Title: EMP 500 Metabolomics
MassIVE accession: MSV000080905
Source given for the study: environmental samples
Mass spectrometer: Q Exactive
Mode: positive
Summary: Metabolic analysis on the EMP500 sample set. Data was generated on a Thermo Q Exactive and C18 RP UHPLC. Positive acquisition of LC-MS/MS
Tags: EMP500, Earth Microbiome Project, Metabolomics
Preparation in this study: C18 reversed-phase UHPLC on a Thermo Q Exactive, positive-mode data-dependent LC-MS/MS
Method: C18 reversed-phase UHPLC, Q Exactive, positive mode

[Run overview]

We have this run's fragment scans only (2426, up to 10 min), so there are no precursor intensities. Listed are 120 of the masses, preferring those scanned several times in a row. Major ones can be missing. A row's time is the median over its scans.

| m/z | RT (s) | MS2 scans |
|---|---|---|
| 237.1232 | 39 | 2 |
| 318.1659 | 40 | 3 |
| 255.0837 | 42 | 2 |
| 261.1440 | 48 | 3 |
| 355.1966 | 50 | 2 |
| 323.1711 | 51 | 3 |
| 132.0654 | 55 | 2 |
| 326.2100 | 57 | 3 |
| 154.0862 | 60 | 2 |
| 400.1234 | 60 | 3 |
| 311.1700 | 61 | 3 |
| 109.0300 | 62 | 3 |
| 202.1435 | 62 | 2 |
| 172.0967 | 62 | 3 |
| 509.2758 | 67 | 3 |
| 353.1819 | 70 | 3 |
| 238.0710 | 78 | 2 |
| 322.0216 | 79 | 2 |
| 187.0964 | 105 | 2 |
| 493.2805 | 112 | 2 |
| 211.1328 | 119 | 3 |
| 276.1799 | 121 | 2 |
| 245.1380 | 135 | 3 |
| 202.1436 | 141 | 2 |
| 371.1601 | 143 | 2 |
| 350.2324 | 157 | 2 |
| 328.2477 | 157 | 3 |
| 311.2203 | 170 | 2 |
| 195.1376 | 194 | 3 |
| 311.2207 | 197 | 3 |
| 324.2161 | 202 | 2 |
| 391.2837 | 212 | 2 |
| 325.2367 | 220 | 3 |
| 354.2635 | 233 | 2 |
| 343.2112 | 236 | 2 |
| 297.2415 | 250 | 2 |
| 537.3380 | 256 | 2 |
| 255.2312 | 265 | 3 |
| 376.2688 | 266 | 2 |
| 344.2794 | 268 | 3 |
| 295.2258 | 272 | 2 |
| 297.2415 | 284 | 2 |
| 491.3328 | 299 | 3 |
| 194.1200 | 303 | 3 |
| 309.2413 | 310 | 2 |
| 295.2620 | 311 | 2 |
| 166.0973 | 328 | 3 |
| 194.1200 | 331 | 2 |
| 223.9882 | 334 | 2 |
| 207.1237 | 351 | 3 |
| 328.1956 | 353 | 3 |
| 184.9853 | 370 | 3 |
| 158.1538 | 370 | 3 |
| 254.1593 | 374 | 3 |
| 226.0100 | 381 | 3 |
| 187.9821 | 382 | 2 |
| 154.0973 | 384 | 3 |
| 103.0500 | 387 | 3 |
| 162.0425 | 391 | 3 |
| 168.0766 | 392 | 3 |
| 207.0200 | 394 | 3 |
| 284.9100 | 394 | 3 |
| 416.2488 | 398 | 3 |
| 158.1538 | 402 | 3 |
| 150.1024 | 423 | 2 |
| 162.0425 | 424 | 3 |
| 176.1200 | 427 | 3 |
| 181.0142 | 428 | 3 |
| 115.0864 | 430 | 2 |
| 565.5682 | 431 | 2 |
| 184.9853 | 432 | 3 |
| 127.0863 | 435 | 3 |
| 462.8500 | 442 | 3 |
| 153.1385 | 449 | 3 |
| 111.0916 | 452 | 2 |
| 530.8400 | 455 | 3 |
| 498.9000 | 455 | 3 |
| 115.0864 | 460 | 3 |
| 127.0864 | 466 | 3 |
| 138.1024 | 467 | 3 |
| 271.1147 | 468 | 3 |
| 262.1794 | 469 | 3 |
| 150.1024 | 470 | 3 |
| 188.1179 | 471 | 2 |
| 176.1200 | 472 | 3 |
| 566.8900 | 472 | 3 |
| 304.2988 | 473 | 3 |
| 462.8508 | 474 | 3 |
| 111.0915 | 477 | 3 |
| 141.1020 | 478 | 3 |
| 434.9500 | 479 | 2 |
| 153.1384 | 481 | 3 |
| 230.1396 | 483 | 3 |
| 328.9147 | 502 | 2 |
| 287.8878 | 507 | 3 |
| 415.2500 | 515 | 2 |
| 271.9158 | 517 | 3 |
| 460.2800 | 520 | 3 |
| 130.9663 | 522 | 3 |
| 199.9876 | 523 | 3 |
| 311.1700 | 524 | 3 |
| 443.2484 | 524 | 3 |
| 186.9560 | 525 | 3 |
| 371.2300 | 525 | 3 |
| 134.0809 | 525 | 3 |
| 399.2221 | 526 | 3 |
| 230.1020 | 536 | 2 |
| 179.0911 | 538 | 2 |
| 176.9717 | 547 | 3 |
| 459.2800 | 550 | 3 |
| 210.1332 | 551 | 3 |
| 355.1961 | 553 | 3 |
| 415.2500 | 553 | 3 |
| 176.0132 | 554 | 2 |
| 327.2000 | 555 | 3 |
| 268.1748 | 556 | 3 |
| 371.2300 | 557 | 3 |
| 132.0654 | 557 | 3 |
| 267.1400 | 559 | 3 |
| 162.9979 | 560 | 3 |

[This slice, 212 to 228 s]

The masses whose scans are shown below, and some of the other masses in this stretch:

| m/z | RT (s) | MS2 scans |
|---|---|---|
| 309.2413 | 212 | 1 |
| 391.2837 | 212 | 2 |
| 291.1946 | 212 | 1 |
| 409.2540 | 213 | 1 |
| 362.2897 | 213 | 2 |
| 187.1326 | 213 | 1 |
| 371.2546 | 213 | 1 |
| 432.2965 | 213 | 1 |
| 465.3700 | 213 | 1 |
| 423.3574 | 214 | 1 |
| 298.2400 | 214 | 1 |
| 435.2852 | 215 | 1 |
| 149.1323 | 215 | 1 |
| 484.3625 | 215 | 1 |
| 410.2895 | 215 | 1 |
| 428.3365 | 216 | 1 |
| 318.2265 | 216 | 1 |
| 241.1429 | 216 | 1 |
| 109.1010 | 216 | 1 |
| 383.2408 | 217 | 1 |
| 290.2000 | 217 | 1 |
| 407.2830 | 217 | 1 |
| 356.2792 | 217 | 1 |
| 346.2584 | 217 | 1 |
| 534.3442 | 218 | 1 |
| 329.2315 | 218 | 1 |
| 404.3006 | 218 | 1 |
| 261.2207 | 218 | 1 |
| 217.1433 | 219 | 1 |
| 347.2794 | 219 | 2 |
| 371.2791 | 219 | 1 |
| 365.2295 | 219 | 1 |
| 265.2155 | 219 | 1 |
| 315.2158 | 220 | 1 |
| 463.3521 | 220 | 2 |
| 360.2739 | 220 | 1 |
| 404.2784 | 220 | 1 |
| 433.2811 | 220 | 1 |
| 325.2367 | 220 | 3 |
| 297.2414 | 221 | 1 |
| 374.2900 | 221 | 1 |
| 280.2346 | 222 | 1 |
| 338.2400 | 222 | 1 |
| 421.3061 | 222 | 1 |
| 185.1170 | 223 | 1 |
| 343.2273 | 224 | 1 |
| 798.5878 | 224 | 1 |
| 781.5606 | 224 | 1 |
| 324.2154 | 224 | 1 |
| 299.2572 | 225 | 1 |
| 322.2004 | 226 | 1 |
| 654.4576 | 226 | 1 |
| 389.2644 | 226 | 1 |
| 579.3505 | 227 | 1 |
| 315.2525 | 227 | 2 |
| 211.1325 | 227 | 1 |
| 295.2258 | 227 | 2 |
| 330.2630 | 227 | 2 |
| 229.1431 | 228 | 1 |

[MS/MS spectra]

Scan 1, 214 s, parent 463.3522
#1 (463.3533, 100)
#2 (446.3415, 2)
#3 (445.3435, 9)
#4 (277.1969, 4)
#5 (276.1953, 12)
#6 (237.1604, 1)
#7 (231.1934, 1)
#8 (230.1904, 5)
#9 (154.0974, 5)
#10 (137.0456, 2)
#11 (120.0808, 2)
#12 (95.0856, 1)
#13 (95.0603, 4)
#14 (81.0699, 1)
Tentative composition C27H47N2O4+. Estimated probability 0.55.
Fragment ions:
- 81.0699 = C6H9+
- 95.0603 = C5H7N2+
- 95.0856 = C7H11+
- 120.0808 = C8H10N+
- 230.1904 = C16H24N+
- 237.1604 = C13H21N2O2+
- 276.1953 = C17H26NO2+
- 445.3435 = C27H45N2O3+ (loss of H2O)
- 463.3533 = precursor

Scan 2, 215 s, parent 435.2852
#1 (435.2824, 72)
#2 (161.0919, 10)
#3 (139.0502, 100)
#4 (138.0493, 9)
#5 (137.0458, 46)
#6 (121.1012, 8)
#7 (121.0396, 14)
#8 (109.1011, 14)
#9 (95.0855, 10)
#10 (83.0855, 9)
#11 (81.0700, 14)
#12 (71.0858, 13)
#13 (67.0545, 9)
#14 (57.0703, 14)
Ion C24H39N2O5+, likely [M+H]+ of C24H38N2O5; structure open. This scan alone may not settle the call. Estimated probability 0.75.
Fragment ions:
- 57.0703 = C4H9+
- 67.0545 = C5H7+
- 71.0858 = C5H11+
- 81.0700 = C6H9+
- 83.0855 = C6H11+
- 95.0855 = C7H11+
- 109.1011 = C8H13+
- 121.0396 = C6H5N2O+
- 121.1012 = C9H13+
- 139.0502 = C6H7N2O2+
- 161.0919 = C6H13N2O3+
- 435.2824 = precursor

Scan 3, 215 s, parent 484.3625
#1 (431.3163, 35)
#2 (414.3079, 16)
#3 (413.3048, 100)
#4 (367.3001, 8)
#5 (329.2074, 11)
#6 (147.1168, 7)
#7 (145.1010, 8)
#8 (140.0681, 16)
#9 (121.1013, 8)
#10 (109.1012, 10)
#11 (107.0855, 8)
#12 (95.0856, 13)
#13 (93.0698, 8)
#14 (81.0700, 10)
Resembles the [M+NH4]+ spectrum of trihydroxycholestanoic acid (CC(CCCC(C)C1CCC2C3C(O)CC4CC(O)CCC4(C)C3CC(O)C12C)C(=O)O, m/z 468.3684); the precursor differs by +O. Formula C27H46O6, [M+NH4]+. The formula is firmer than the structure.
Fragment ions:
- 81.0700 = C6H9+
- 93.0698 = C7H9+
- 95.0856 = C7H11+
- 107.0855 = C8H11+
- 109.1012 = C8H13+
- 121.1013 = C9H13+
- 145.1010 = C11H13+
- 147.1168 = C11H15+
- 413.3048 = C27H41O3+
- 431.3163 = C27H43O4+ (loss of 2 H2O + NH3)

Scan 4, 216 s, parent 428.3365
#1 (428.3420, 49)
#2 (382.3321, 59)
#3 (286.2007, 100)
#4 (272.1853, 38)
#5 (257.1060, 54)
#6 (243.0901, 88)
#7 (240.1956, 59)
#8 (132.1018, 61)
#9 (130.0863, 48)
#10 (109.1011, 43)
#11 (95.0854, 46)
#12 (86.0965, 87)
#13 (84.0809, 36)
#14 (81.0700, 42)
Tentative composition C24H46NO5+. Estimated probability 0.80.
Fragment ions:
- 81.0700 = C6H9+
- 95.0854 = C7H11+
- 109.1011 = C8H13+
- 240.1956 = C14H26NO2+
- 272.1853 = C14H26NO4+
- 286.2007 = C15H28NO4+
- 382.3321 = C23H44NO3+ (loss of CH2O2)

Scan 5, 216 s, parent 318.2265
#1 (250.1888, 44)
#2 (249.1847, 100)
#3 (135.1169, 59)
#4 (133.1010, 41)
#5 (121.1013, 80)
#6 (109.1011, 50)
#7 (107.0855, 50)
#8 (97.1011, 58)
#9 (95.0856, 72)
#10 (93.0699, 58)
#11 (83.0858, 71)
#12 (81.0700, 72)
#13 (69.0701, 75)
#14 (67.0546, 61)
Ion C16H32NO5+, likely [M+NH4]+ of C16H28O5; structure open. This ion alone may not settle the call. Estimated probability 0.78.
Fragment ions:
- 67.0546 = C5H7+
- 69.0701 = C5H9+
- 81.0700 = C6H9+
- 83.0858 = C6H11+
- 93.0699 = C7H9+
- 95.0856 = C7H11+
- 97.1011 = C7H13+
- 107.0855 = C8H11+
- 109.1011 = C8H13+
- 121.1013 = C9H13+
- 133.1010 = C10H13+
- 135.1169 = C10H15+

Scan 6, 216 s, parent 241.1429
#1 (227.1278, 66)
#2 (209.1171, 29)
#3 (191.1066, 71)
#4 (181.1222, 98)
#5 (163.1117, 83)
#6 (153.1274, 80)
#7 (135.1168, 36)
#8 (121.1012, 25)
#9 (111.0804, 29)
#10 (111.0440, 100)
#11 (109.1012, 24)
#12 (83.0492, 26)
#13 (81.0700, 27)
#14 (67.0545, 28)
Ion C13H21O4+, likely [M+H]+ of C13H20O4; structure open. Estimated probability 0.71.
Fragment ions:
- 67.0545 = C5H7+
- 81.0700 = C6H9+
- 83.0492 = C5H7O+
- 109.1012 = C8H13+
- 111.0440 = C6H7O2+
- 111.0804 = C7H11O+
- 121.1012 = C9H13+
- 135.1168 = C10H15+
- 153.1274 = C10H17O+ (loss of C3H4O3)
- 163.1117 = C11H15O+ (loss of C2H6O3)
- 181.1222 = C11H17O2+ (loss of C2H4O2)
- 191.1066 = C12H15O2+
- 209.1171 = C12H17O3+ (loss of CH4O)
- 227.1278 = C12H19O4+ (loss of CH2)
Candidates for C13H20O4 [M+H]+, with the chance of each:
- 0.09 methyl 7-(3-hydroxy-5-oxocyclopenten-1-yl)heptanoate, COC(=O)CCCCCCC1=CC(O)CC1=O
- 0.09 methyl 7-(2,5-dioxocyclopentyl)heptanoate, COC(=O)CCCCCCC1C(=O)CCC1=O
- 0.04 methyl 7-(2-methyl-5-oxo-2H-furan-4-yl)heptanoate, COC(=O)CCCCCCC1=CC(C)OC1=O
- 0.04 methyl 7-(4-hydroxy-5-oxocyclopenten-1-yl)heptanoate, COC(=O)CCCCCCC1=CCC(O)C1=O
- 0.74 other

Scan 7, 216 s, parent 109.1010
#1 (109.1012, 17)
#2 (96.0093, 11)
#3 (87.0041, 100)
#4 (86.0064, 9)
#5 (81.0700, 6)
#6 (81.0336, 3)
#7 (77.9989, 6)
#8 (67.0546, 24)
The ion is C8H13+. This scan alone may not settle the call. Some main peaks are unassigned, so the spectrum may be mixed.

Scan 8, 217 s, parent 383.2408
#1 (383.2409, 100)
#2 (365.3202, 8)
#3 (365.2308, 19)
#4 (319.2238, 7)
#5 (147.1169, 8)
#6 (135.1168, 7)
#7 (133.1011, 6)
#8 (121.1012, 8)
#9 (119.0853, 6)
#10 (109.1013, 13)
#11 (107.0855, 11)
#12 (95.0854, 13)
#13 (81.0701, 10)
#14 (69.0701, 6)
Tentative composition C21H35O6+. This ion alone may not settle the call. Estimated probability 0.77.
Fragment ions:
- 69.0701 = C5H9+
- 81.0701 = C6H9+
- 95.0854 = C7H11+
- 107.0855 = C8H11+
- 109.1013 = C8H13+
- 119.0853 = C9H11+
- 121.1012 = C9H13+
- 133.1011 = C10H13+
- 135.1168 = C10H15+
- 147.1169 = C11H15+
- 365.2308 = C21H33O5+ (loss of H2O)
- 383.2409 = precursor

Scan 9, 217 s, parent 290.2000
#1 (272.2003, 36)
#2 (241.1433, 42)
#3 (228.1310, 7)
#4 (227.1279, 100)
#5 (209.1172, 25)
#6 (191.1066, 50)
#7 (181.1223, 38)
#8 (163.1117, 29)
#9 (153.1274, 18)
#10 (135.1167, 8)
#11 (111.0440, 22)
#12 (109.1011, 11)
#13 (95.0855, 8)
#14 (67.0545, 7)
Small ions: 109.1011 C8H13+, 95.0855 C7H11+, 67.0545 C5H7+.

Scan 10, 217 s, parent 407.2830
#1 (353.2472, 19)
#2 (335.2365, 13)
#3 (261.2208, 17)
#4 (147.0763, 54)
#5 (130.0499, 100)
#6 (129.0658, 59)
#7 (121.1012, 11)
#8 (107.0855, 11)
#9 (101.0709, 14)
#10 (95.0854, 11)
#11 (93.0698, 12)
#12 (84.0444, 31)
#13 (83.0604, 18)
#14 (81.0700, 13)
Small ions: 147.0763 C5H11N2O3+, 130.0499 C5H8NO3+, 129.0658 C5H9N2O2+, 121.1012 C9H13+, 107.0855 C8H11+, 101.0709 C4H9N2O+, 95.0854 C7H11+, 93.0698 C7H9+, 84.0444 C4H6NO+, 83.0604 C4H7N2+, 81.0700 C6H9+.

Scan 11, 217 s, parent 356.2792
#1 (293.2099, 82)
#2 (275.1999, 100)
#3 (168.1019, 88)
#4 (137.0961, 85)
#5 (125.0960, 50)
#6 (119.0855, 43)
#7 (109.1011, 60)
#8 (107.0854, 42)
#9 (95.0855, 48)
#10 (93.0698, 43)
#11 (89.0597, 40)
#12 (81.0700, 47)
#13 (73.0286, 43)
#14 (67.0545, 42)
Tentative composition C20H38NO4+. Estimated probability 0.80.
Fragment ions:
- 67.0545 = C5H7+
- 73.0286 = C3H5O2+
- 81.0700 = C6H9+
- 93.0698 = C7H9+
- 95.0855 = C7H11+
- 107.0854 = C8H11+
- 109.1011 = C8H13+
- 119.0855 = C9H11+
- 125.0960 = C8H13O+
- 137.0961 = C9H13O+
- 168.1019 = C9H14NO2+
- 275.1999 = C18H27O2+
- 293.2099 = C18H29O3+

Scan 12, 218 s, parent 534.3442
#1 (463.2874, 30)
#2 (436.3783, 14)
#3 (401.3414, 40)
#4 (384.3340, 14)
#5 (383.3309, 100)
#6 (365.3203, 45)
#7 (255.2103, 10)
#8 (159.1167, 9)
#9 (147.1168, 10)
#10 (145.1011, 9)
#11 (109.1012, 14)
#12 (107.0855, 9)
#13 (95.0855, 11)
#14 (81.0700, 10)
Tentative composition C27H52NO7S+. This scan alone may not settle the call.

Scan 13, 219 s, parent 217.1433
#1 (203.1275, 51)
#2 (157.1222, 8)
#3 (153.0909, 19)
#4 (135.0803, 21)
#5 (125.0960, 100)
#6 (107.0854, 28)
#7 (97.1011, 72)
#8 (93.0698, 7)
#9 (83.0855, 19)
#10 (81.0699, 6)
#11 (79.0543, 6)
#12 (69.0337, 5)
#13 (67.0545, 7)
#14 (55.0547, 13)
Likely Dimethyl azelate, COC(=O)CCCCCCCC(=O)OC (C11H20O4, [M+H]+). Estimated probability 0.71. Class: Fatty Acyls.
Fragment ions:
- 55.0547 = C4H7+
- 67.0545 = C5H7+
- 69.0337 = C4H5O+
- 79.0543 = C6H7+
- 81.0699 = C6H9+
- 83.0855 = C6H11+
- 93.0698 = C7H9+
- 97.1011 = C7H13+
- 107.0854 = C8H11+
- 125.0960 = C8H13O+ (loss of C3H8O3)
- 135.0803 = C9H11O+
- 153.0909 = C9H13O2+
- 157.1222 = C9H17O2+ from *CCCCCCCC(=O)OC
- 203.1275 = C10H19O4+ (loss of CH2)
Candidates for C11H20O4 [M+H]+, with the chance of each:
- 0.71 Dimethyl azelate, COC(=O)CCCCCCCC(=O)OC
- 0.04 10-Methoxy-10-oxodecanoic acid, COC(=O)CCCCCCCCC(=O)O
- 0.25 other

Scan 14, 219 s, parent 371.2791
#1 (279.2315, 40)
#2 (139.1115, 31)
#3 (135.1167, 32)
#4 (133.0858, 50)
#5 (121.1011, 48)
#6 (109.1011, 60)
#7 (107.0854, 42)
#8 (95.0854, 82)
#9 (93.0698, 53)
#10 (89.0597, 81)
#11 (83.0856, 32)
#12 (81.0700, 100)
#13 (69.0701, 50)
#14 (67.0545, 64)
Tentative composition C21H39O5+. This ion alone may not settle the call. Estimated probability 0.66.
Fragment ions:
- 67.0545 = C5H7+
- 69.0701 = C5H9+
- 81.0700 = C6H9+
- 83.0856 = C6H11+
- 93.0698 = C7H9+
- 95.0854 = C7H11+
- 107.0854 = C8H11+
- 109.1011 = C8H13+
- 121.1011 = C9H13+
- 135.1167 = C10H15+
- 139.1115 = C9H15O+
- 279.2315 = C18H31O2+ (loss of C3H8O3)

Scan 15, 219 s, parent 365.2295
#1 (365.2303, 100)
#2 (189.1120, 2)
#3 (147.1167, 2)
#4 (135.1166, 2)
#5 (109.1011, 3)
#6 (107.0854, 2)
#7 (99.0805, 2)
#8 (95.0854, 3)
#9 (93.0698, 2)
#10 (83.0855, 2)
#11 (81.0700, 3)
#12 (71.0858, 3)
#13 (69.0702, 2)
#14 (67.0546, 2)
Ion C21H33O5+, likely [M+H]+ of C21H32O5; structure open. This scan alone may not settle the call. Estimated probability 0.73.
Fragment ions:
- 67.0546 = C5H7+
- 69.0702 = C5H9+
- 71.0858 = C5H11+
- 81.0700 = C6H9+
- 83.0855 = C6H11+
- 93.0698 = C7H9+
- 95.0854 = C7H11+
- 99.0805 = C6H11O+
- 107.0854 = C8H11+
- 109.1011 = C8H13+
- 135.1166 = C10H15+
- 147.1167 = C11H15+
- 189.1120 = C9H17O4+
- 365.2303 = precursor

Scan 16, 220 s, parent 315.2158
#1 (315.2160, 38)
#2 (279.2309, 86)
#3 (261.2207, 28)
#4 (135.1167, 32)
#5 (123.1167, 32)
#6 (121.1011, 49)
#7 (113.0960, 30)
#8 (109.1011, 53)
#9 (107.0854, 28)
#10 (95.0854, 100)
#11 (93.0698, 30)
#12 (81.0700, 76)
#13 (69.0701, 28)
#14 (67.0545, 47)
The ion is C17H31O5+. Estimated probability 1.00.
Fragment ions:
- 67.0545 = C5H7+
- 69.0701 = C5H9+
- 81.0700 = C6H9+
- 93.0698 = C7H9+
- 95.0854 = C7H11+
- 107.0854 = C8H11+
- 109.1011 = C8H13+
- 113.0960 = C7H13O+
- 121.1011 = C9H13+
- 123.1167 = C9H15+
- 135.1167 = C10H15+
- 315.2160 = precursor

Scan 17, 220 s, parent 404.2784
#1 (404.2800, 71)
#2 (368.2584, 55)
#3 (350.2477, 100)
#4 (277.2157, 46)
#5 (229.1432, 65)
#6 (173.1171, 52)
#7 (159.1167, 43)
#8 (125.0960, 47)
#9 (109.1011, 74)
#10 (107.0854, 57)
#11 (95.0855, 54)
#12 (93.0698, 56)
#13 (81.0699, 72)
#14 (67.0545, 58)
Tentative composition C24H38NO4+. Estimated probability 0.86.
Fragment ions:
- 67.0545 = C5H7+
- 81.0699 = C6H9+
- 93.0698 = C7H9+
- 95.0855 = C7H11+
- 107.0854 = C8H11+
- 109.1011 = C8H13+
- 125.0960 = C8H13O+
- 159.1167 = C12H15+
- 173.1171 = C9H17O3+
- 229.1432 = C12H21O4+
- 277.2157 = C18H29O2+
- 350.2477 = C24H32NO+ (loss of 3 H2O)
- 368.2584 = C24H34NO2+ (loss of 2 H2O)
- 404.2800 = precursor

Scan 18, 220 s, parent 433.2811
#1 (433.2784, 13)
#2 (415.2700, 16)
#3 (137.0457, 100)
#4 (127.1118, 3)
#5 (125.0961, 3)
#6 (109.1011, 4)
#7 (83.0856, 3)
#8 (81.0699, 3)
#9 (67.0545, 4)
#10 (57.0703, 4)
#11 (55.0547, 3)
Tentative composition C23H37N4O4+. Estimated probability 0.54.
Fragment ions:
- 57.0703 = C4H9+
- 109.1011 = C8H13+
- 137.0457 = C5H5N4O+
- 415.2700 = C23H35N4O3+ (loss of H2O)
- 433.2784 = precursor

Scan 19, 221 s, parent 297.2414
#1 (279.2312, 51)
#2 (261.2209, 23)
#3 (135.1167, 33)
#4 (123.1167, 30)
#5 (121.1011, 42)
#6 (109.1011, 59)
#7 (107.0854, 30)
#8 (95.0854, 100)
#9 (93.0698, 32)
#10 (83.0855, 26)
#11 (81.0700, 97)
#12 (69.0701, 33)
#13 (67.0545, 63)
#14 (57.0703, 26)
Tentatively the lipid FA 18:1;O2 (C18H34O4, [M+H-H2O]+). Estimated probability 0.55.
Fragment ions:
- 57.0703 = C4H9+
- 67.0545 = C5H7+
- 69.0701 = C5H9+
- 81.0700 = C6H9+
- 83.0855 = C6H11+
- 93.0698 = C7H9+
- 95.0854 = C7H11+
- 107.0854 = C8H11+
- 109.1011 = C8H13+
- 121.1011 = C9H13+
- 123.1167 = C9H15+
- 135.1167 = C10H15+
- 261.2209 = C18H29O+ (loss of 2 H2O)
- 279.2312 = C18H31O2+ (loss of H2O)

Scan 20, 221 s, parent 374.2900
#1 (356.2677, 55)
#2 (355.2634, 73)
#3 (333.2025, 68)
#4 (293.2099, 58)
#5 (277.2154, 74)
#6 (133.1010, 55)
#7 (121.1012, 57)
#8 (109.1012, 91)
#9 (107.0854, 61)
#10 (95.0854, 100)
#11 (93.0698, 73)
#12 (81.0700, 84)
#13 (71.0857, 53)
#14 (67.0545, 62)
Tentative composition C20H40NO5+. Estimated probability 0.84.
Fragment ions:
- 67.0545 = C5H7+
- 71.0857 = C5H11+
- 81.0700 = C6H9+
- 93.0698 = C7H9+
- 95.0854 = C7H11+
- 107.0854 = C8H11+
- 109.1012 = C8H13+
- 121.1012 = C9H13+
- 133.1010 = C10H13+
- 277.2154 = C18H29O2+
- 293.2099 = C18H29O3+

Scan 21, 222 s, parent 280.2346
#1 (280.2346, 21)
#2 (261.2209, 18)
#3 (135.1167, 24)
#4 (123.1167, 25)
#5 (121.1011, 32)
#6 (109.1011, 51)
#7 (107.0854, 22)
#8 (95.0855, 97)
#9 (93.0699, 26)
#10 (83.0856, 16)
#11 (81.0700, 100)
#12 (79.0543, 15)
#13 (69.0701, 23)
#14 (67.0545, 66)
The ion is C18H31O2+. Estimated probability 0.97. Class: Fatty Acyls. The selected precursor is its M+1 isotope peak.

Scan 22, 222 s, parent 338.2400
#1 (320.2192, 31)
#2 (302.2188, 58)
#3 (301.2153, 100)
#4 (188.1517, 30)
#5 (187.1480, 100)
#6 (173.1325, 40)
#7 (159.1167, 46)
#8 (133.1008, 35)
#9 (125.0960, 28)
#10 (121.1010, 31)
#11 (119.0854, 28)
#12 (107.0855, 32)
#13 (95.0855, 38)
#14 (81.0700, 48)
Precursor loses 2 H2O to 302.2188. Small ions: 133.1008 C10H13+, 121.1010 C9H13+, 119.0854 C9H11+, 107.0855 C8H11+, 95.0855 C7H11+, 81.0700 C6H9+.

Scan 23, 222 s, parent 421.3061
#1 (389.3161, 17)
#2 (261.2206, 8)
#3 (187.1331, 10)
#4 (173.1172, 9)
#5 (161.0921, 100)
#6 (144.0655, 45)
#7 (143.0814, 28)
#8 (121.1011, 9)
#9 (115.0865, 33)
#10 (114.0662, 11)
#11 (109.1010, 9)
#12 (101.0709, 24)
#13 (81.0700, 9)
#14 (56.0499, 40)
Tentative composition C24H41N2O4+. Estimated probability 0.51.
Fragment ions:
- 56.0499 = C3H6N+
- 81.0700 = C6H9+
- 101.0709 = C4H9N2O+
- 109.1010 = C8H13+
- 115.0865 = C5H11N2O+
- 121.1011 = C9H13+
- 143.0814 = C6H11N2O2+
- 144.0655 = C6H10NO3+
- 161.0921 = C6H13N2O3+
- 173.1172 = C9H17O3+
- 187.1331 = C10H19O3+
- 261.2206 = C18H29O+

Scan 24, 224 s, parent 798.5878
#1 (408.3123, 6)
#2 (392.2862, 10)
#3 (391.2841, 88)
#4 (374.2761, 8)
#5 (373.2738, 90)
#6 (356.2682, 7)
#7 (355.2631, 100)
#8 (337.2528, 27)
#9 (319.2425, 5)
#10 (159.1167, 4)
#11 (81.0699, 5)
[2M+NH4]+ of C24H38O4; probably 12-Ketolithocholic acid, CC(CCC(=O)O)C1CCC2C3CCC4CC(O)CCC4(C)C3CC(=O)C12C or a near isomer. Estimated probability 0.76. Class: Steroids and steroid derivatives. This ion alone may not settle the call.
Fragment ions:
- 81.0699 = C6H9+
- 319.2425 = C24H31+
- 337.2528 = C24H33O+
- 355.2631 = C24H35O2+
- 373.2738 = C24H37O3+
- 391.2841 = C24H39O4+
- 408.3123 = C24H42NO4+

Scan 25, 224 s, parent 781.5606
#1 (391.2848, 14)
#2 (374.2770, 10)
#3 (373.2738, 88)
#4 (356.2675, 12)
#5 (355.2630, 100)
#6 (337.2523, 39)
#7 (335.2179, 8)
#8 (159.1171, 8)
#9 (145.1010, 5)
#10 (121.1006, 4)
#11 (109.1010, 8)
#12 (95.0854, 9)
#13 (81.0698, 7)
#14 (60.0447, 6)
Elutes with scan 24, and together they fit one molecule, C24H38O4, as [2M+NH4]+ there and [2M+H]+ here. The ion is then C48H77O8+.
Fragment ions:
- 81.0698 = C6H9+
- 95.0854 = C7H11+
- 109.1010 = C8H13+
- 121.1006 = C9H13+
- 145.1010 = C11H13+
- 159.1171 = C12H15+
- 337.2523 = C24H33O+
- 355.2630 = C24H35O2+
- 373.2738 = C24H37O3+
- 391.2848 = C24H39O4+

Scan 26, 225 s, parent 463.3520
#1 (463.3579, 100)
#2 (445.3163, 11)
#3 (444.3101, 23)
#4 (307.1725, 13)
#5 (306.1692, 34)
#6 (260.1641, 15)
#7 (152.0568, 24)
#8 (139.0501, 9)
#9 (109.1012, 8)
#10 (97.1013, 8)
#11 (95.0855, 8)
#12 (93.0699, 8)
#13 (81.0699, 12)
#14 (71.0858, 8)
Small ions: 139.0501 C6H7N2O2+, 109.1012 C8H13+, 97.1013 C7H13+, 95.0855 C7H11+, 93.0699 C7H9+, 81.0699 C6H9+, 71.0858 C5H11+.

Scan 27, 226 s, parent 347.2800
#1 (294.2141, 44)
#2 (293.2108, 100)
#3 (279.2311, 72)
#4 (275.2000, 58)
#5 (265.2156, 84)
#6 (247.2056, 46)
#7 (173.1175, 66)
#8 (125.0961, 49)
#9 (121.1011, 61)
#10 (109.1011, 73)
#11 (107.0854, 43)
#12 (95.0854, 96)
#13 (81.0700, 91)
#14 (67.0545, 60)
Ion C19H39O5+, likely [M+H]+ of C19H38O5; structure open. Estimated probability 0.88. Class: Fatty Acyls.
Fragment ions:
- 67.0545 = C5H7+
- 81.0700 = C6H9+
- 95.0854 = C7H11+
- 107.0854 = C8H11+
- 109.1011 = C8H13+
- 121.1011 = C9H13+
- 125.0961 = C8H13O+
- 173.1175 = C9H17O3+
- 247.2056 = C17H27O+
- 265.2156 = C17H29O2+
- 279.2311 = C18H31O2+

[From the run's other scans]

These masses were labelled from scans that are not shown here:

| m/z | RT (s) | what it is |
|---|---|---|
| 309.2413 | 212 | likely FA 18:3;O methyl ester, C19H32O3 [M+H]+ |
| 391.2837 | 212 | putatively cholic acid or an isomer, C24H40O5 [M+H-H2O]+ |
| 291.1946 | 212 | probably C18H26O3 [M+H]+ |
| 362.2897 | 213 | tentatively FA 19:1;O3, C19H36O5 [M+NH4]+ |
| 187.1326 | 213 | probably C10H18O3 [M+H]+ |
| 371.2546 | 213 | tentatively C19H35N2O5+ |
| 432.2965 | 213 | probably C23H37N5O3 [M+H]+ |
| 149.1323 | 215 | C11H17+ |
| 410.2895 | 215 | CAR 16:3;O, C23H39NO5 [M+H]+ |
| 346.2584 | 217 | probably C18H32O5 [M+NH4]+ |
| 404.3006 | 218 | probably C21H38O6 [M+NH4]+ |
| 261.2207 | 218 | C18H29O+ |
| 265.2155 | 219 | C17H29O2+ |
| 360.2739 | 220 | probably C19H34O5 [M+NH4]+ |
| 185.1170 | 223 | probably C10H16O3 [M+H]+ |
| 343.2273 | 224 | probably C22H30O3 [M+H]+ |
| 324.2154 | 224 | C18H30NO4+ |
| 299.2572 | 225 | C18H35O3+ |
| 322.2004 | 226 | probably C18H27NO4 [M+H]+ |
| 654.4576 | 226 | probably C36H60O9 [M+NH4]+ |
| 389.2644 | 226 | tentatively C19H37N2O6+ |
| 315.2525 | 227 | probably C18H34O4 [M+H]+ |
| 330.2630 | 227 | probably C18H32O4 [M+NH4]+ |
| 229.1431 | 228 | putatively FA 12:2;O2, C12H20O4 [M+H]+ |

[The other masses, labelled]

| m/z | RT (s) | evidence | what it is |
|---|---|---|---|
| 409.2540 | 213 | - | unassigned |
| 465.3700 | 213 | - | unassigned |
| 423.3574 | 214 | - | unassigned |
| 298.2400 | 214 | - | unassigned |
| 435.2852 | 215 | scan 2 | probably C24H38N2O5 [M+H]+ |
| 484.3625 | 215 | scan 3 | probably C27H46O6 [M+NH4]+ |
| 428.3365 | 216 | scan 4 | tentatively C24H46NO5+ |
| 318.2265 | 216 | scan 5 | probably C16H28O5 [M+NH4]+ |
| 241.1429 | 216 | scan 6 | probably C13H20O4 [M+H]+ |
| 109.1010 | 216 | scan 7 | probably C8H13+ (the spectrum may be mixed) |
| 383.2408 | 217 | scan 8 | tentatively C21H35O6+ |
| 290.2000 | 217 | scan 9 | unassigned |
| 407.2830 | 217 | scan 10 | unassigned |
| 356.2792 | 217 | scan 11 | tentatively C20H38NO4+ |
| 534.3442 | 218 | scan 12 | tentatively C27H52NO7S+ |
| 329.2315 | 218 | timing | probably [M+H]+ of the molecule that gives 346.2584 (C18H32O5) |
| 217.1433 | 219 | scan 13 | likely Dimethyl azelate, C11H20O4 [M+H]+ |
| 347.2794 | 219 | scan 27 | probably C19H38O5 [M+H]+ |
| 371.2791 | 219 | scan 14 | tentatively C21H39O5+ |
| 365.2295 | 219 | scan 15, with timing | probably C21H32O5 [M+H]+, though it may just be [M+Na]+ of the molecule that gives 360.2739 (C19H34O5) |
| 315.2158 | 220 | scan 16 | C17H31O5+ |
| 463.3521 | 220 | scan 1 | tentatively C27H47N2O4+ |
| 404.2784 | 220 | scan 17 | tentatively C24H38NO4+ |
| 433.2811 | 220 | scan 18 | tentatively C23H37N4O4+ |
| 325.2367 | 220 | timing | probably [M+H-H2O]+ of the molecule that gives 360.2739 (C19H34O5) |
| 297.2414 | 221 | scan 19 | tentatively FA 18:1;O2, C18H34O4 [M+H-H2O]+ |
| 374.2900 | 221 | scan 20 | tentatively C20H40NO5+ |
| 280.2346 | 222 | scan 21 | perhaps an isotope peak of C18H31O2+ |
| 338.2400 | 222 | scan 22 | unassigned |
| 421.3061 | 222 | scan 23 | tentatively C24H41N2O4+ |
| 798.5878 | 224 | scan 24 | likely 12-Ketolithocholic acid or an isomer, C24H38O4 [2M+NH4]+ |
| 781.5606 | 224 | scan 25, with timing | probably [2M+H]+ of the molecule that gives 798.5878 (likely 12-Ketolithocholic acid or an isomer) |
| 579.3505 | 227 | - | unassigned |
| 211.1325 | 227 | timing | probably [M+H-H2O]+ of the molecule that gives 229.1431 (putatively FA 12:2;O2) |
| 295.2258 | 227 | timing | probably [M+H-H2O]+ of the molecule that gives 330.2630 (C18H32O4) |

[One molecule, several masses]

- At 217 s, 2 masses probably come from one molecule, C18H32O5: 346.2584 [M+NH4]+ and 329.2315 [M+H]+.
- At 220 s, 2 masses probably come from one molecule, C19H34O5: 360.2739 [M+NH4]+ and 325.2367 [M+H-H2O]+.
- At 224 s, 2 masses probably come from one molecule, likely 12-Ketolithocholic acid or an isomer (C24H38O4): 798.5878 [2M+NH4]+ and 781.5606 [2M+H]+.
- At 227 s, 2 masses probably come from one molecule, C18H32O4: 330.2630 [M+NH4]+ and 295.2258 [M+H-H2O]+.
- At 228 s, 2 masses probably come from one molecule, putatively FA 12:2;O2 (C12H20O4): 229.1431 [M+H]+ and 211.1325 [M+H-H2O]+.